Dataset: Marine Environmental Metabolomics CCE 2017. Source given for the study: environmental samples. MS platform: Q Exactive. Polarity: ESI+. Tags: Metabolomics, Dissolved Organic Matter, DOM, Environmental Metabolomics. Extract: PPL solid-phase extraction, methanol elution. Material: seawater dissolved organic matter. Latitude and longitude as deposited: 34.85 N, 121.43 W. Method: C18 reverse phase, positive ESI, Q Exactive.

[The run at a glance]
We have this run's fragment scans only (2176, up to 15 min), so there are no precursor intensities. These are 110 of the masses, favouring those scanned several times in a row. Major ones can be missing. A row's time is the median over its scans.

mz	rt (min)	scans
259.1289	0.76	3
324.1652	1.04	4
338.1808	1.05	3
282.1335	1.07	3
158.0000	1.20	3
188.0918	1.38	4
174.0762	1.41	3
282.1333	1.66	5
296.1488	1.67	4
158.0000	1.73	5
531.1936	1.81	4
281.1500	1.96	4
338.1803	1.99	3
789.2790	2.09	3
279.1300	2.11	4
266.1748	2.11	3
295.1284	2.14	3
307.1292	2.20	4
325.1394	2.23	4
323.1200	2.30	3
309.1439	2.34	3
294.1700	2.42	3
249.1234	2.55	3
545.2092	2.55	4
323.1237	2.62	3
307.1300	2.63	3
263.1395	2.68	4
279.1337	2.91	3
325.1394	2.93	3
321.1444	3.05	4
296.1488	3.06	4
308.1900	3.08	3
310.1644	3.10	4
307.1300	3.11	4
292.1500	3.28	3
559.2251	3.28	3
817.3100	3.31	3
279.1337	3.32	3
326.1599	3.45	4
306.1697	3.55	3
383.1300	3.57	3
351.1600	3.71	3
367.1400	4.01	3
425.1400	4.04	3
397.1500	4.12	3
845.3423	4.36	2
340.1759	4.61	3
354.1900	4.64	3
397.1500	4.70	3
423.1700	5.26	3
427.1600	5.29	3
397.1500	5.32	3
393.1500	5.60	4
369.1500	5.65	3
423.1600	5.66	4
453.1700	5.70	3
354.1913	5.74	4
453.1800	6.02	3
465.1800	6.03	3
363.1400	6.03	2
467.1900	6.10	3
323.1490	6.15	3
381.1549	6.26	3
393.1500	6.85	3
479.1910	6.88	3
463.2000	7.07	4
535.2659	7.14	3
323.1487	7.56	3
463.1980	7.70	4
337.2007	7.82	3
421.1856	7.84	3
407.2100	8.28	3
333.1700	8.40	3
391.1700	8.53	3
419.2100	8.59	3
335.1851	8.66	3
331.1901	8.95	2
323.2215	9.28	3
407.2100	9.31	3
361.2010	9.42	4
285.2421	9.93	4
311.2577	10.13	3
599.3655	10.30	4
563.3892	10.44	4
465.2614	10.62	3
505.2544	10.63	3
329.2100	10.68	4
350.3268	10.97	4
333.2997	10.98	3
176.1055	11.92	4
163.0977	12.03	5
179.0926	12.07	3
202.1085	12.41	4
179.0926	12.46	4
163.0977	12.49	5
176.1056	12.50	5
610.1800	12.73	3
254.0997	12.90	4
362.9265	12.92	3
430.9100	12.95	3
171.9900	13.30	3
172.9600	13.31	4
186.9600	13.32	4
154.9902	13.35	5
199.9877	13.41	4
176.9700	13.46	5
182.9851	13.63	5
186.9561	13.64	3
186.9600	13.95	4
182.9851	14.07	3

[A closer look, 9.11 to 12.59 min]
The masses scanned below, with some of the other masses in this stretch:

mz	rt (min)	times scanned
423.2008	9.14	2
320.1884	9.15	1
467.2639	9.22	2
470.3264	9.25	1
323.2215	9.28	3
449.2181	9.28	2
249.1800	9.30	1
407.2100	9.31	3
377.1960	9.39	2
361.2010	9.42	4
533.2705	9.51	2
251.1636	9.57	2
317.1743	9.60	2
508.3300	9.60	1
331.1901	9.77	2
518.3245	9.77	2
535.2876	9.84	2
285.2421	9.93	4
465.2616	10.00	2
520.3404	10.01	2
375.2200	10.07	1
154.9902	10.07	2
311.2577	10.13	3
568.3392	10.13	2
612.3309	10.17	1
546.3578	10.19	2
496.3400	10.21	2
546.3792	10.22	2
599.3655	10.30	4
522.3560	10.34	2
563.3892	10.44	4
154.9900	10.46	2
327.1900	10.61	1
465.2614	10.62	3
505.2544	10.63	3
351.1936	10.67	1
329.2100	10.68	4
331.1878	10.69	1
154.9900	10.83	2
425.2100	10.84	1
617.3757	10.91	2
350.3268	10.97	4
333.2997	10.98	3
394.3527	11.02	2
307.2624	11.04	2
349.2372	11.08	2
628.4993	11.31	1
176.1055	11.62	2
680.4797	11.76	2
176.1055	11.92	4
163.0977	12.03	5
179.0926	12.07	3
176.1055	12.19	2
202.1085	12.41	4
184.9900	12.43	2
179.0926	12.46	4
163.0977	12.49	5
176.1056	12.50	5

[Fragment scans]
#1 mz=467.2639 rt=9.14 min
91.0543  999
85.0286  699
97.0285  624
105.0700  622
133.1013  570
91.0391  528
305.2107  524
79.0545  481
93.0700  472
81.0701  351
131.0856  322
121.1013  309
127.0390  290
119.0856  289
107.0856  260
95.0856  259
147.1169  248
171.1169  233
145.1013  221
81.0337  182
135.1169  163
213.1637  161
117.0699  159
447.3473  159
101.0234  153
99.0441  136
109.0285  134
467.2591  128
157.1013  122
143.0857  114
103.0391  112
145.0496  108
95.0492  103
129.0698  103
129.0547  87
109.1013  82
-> By mass alone: 133.1013 C10H13+, 105.0700 C8H9+, 97.0285 C5H5O2+, 91.0543 C7H7+, 85.0286 C4H5O2+.

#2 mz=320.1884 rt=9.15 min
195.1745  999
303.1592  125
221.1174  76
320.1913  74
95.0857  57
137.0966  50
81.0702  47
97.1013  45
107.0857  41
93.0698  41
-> By mass alone: 95.0857 C7H11+.

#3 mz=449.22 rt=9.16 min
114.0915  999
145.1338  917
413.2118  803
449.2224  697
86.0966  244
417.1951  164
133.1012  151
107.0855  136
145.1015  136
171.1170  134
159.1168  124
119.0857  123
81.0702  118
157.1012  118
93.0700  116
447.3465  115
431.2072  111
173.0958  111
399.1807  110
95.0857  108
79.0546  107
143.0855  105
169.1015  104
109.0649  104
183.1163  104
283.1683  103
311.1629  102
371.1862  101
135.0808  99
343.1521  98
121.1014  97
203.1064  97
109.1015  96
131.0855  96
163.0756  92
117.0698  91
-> By mass alone: 145.1338 C7H17N2O+, 133.1012 C10H13+, 114.0915 C6H12NO+, 107.0855 C8H11+, 86.0966 C5H12N+.

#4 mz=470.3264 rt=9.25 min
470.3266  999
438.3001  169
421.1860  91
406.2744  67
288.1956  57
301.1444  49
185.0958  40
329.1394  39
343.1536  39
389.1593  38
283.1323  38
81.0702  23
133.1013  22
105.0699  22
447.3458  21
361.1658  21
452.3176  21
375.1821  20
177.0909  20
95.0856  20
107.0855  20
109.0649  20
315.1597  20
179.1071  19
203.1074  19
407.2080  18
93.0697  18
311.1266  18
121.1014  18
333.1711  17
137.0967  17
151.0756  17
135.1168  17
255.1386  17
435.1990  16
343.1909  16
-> By mass alone: 133.1013 C10H13+, 107.0855 C8H11+, 105.0699 C8H9+, 95.0856 C7H11+, 81.0702 C6H9+.

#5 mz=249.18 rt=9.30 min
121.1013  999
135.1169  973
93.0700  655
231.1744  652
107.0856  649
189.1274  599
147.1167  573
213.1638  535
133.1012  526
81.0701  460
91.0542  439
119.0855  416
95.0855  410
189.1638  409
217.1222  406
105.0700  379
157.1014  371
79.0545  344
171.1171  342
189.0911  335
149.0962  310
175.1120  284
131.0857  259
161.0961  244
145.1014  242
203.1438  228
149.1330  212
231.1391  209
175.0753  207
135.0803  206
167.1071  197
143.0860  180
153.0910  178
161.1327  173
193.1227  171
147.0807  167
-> Unassigned.

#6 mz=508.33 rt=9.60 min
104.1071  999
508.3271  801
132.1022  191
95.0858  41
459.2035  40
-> By mass alone: 132.1022 C6H14NO2+, 104.1071 C5H14NO+.

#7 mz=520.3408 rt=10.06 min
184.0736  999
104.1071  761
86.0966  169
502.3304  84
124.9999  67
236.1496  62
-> lysophosphatidylcholine; LPC 18:2; C26H50NO7P; [M+H]+.

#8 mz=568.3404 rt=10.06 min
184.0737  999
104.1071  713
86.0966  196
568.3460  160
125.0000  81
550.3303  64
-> Assigned product ions: 184.0737 C5H15NO4P+, 104.1071 C5H14NO+. [M+H]+ of LPC 22:6, C30H50NO7P (rule-based lipid annotation).

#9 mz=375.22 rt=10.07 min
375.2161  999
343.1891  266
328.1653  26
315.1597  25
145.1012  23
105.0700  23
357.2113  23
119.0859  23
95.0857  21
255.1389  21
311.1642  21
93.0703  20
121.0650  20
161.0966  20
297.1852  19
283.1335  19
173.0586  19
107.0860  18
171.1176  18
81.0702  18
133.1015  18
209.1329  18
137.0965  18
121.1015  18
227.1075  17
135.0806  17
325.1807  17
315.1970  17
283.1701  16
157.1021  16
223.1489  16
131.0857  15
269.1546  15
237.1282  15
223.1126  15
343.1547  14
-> By mass alone: 121.0650 C8H9O+, 119.0859 C9H11+, 105.0700 C8H9+, 95.0857 C7H11+, 93.0703 C7H9+.

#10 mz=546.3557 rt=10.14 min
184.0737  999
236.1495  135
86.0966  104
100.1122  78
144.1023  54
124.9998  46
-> [M+H]+ of LPC 20:3, C28H52NO7P (rule-based lipid annotation).

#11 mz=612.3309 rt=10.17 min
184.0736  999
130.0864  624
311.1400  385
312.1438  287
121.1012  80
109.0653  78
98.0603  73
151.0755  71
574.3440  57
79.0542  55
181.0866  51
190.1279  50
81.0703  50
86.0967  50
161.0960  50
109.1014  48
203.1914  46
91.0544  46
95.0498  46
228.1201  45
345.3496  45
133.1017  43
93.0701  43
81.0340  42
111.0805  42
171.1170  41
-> By mass alone: 130.0864 C6H12NO2+, 121.1012 C9H13+, 109.0653 C7H9O+, 98.0603 C5H8NO+, 79.0542 C6H7+.

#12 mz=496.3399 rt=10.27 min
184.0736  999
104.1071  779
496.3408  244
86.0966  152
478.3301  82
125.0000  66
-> LPC 16:0, C24H50NO7P, [M+H]+; lysophosphatidylcholine by its class-specific fragments.

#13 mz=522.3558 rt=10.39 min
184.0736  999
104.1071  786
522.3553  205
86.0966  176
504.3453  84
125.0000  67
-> Peaks explained: 184.0736 C5H15NO4P+, 104.1071 C5H14NO+, 86.0966 C5H12N+. LPC 18:1, C26H52NO7P, [M+H]+; lysophosphatidylcholine by its class-specific fragments. Double-bond position and branching are not determined.

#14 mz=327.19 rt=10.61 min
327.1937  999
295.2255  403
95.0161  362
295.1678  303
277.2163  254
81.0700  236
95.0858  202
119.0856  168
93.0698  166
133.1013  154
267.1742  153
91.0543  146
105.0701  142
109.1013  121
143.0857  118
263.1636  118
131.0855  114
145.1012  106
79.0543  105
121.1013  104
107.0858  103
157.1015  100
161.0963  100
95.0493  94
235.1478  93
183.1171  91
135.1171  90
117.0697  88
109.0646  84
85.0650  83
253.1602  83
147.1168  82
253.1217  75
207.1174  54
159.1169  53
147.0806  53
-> By mass alone: 133.1013 C10H13+, 119.0856 C9H11+, 95.0858 C7H11+, 93.0698 C7H9+, 81.0700 C6H9+.

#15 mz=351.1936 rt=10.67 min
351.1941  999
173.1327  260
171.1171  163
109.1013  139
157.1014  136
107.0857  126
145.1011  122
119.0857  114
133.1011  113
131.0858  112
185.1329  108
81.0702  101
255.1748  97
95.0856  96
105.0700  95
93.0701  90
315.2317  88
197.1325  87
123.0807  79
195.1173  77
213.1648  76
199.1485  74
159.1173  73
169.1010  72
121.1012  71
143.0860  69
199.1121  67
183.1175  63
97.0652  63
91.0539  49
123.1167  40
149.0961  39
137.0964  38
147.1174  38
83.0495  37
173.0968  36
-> By mass alone: 173.1327 C13H17+, 171.1171 C13H15+, 157.1014 C12H13+, 109.1013 C8H13+, 107.0857 C8H11+.

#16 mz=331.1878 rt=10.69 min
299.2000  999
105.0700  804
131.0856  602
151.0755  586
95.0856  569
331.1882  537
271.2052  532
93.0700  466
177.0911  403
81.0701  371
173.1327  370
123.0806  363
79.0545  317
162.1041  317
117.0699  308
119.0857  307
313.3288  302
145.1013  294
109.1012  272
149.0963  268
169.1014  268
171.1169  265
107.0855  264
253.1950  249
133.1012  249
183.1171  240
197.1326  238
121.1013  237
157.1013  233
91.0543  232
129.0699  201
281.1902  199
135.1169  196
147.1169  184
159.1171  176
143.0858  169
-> By mass alone: 131.0856 C10H11+, 105.0700 C8H9+, 95.0856 C7H11+, 93.0700 C7H9+, 81.0701 C6H9+.

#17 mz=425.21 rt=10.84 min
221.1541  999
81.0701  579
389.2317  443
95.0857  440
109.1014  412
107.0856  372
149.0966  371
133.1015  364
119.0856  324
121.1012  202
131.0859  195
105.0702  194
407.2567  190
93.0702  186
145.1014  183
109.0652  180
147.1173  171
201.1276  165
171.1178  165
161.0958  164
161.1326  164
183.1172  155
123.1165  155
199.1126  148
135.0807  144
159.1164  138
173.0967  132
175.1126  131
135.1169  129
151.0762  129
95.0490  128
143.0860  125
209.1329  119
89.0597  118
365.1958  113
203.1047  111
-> By mass alone: 149.0966 C10H13O+, 109.1014 C8H13+, 107.0856 C8H11+, 95.0857 C7H11+, 81.0701 C6H9+.

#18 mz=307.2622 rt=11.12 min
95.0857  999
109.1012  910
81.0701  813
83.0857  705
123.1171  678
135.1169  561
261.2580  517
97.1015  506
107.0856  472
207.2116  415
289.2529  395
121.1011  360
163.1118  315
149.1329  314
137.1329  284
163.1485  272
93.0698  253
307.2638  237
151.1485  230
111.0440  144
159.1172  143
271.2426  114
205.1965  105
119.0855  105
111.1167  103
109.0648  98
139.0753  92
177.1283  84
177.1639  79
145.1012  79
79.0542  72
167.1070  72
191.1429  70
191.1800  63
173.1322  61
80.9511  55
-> Assigned ions: 109.1012 C8H13+, 95.0857 C7H11+, 83.0857 C6H11+, 81.0701 C6H9+. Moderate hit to 1-Naphthalenepentanoic acid, decahydro-2-hydroxy-beta,2,5,5,8a-pentamethyl-, (betaS,1R,2R,8aS)-, CC(CCC1C(C)(O)CCC2C(C)(C)CCCC21C)CC(=O)O; C20H36O3 as [M+H-H2O]+. The formula is firmer than the structure. Class: Lipids and lipid-like molecules > Prenol lipids.

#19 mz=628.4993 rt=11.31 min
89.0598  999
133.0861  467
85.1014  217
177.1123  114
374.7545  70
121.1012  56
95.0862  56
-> By mass alone: 133.0861 C6H13O3+, 121.1012 C9H13+, 95.0862 C7H11+, 89.0598 C4H9O2+, 85.1014 C6H13+.

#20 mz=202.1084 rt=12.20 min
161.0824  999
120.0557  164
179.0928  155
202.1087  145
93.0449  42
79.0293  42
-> Assigned product ions: 161.0824 C8H9N4+, 120.0557 C6H6N3+, 93.0449 C5H5N2+, 79.0293 C4H3N2+. Neutral formula C10H13N5O ([M+H-H2O]+); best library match Zeatin, SMILES c12nc[nH]c1ncnc2NCC=C(C)CO. Compound class: Organoheterocyclic compounds / Imidazopyrimidines.

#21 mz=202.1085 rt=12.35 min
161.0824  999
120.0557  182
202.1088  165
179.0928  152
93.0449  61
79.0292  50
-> [M+H-H2O]+, C10H13N5O, CC(=CCNc1ncnc2[nH]cnc12)CO, Zeatin [level 2]. Compound class: Organoheterocyclic compounds / Imidazopyrimidines.

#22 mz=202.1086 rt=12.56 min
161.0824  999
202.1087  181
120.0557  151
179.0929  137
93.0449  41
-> [M+H-H2O]+ of Zeatin (C10H13N5O); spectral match. CC(=CCNc1ncnc2[nH]cnc12)CO. Class: Organoheterocyclic compounds / Imidazopyrimidines.

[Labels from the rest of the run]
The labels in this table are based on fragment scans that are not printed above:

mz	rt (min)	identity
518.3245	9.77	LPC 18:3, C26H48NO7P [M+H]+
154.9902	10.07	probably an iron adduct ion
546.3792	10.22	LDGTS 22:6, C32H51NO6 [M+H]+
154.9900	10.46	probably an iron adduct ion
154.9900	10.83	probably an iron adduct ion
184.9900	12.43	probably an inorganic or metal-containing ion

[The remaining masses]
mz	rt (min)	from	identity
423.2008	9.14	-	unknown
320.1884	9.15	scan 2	unknown
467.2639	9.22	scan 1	unknown
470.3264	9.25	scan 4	unknown
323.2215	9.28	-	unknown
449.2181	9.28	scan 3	unknown
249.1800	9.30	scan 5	unknown
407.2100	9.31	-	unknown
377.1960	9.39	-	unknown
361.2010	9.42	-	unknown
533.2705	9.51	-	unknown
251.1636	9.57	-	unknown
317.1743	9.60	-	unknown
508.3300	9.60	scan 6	unknown
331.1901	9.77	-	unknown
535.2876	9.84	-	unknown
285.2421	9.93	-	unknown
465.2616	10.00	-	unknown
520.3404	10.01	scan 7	LPC 18:2, C26H50NO7P [M+H]+
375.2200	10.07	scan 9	unknown
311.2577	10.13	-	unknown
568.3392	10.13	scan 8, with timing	LPC 22:6, C30H50NO7P [M+H]+, though it may just be [M+Na]+ of the molecule that gives 546.3578 (LPC 20:3)
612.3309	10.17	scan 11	unknown
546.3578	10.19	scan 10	LPC 20:3, C28H52NO7P [M+H]+
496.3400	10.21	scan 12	LPC 16:0, C24H50NO7P [M+H]+
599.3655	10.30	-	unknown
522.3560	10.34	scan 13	LPC 18:1, C26H52NO7P [M+H]+
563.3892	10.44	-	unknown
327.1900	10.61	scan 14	unknown
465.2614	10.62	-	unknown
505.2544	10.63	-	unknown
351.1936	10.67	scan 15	unknown
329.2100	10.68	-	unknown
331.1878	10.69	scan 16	unknown
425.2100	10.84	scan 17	unknown
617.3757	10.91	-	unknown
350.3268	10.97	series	likely an ethoxylated polymer, in a series 44.026 Da apart in neutral mass
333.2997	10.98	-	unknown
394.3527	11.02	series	likely an ethoxylated polymer, in a series 44.026 Da apart in neutral mass
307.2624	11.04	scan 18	tentatively 1-Naphthalenepentanoic acid, decahydro-2-hydroxy-beta,2,5,5,8a-pentamethyl-, (betaS,1R,2R,8aS)- or an isomer, C20H36O3 [M+H-H2O]+
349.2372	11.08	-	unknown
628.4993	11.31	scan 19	unknown
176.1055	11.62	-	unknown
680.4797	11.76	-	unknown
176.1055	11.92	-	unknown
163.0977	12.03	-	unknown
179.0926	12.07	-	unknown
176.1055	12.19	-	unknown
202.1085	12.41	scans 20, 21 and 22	putatively Zeatin, C10H13N5O [M+H-H2O]+
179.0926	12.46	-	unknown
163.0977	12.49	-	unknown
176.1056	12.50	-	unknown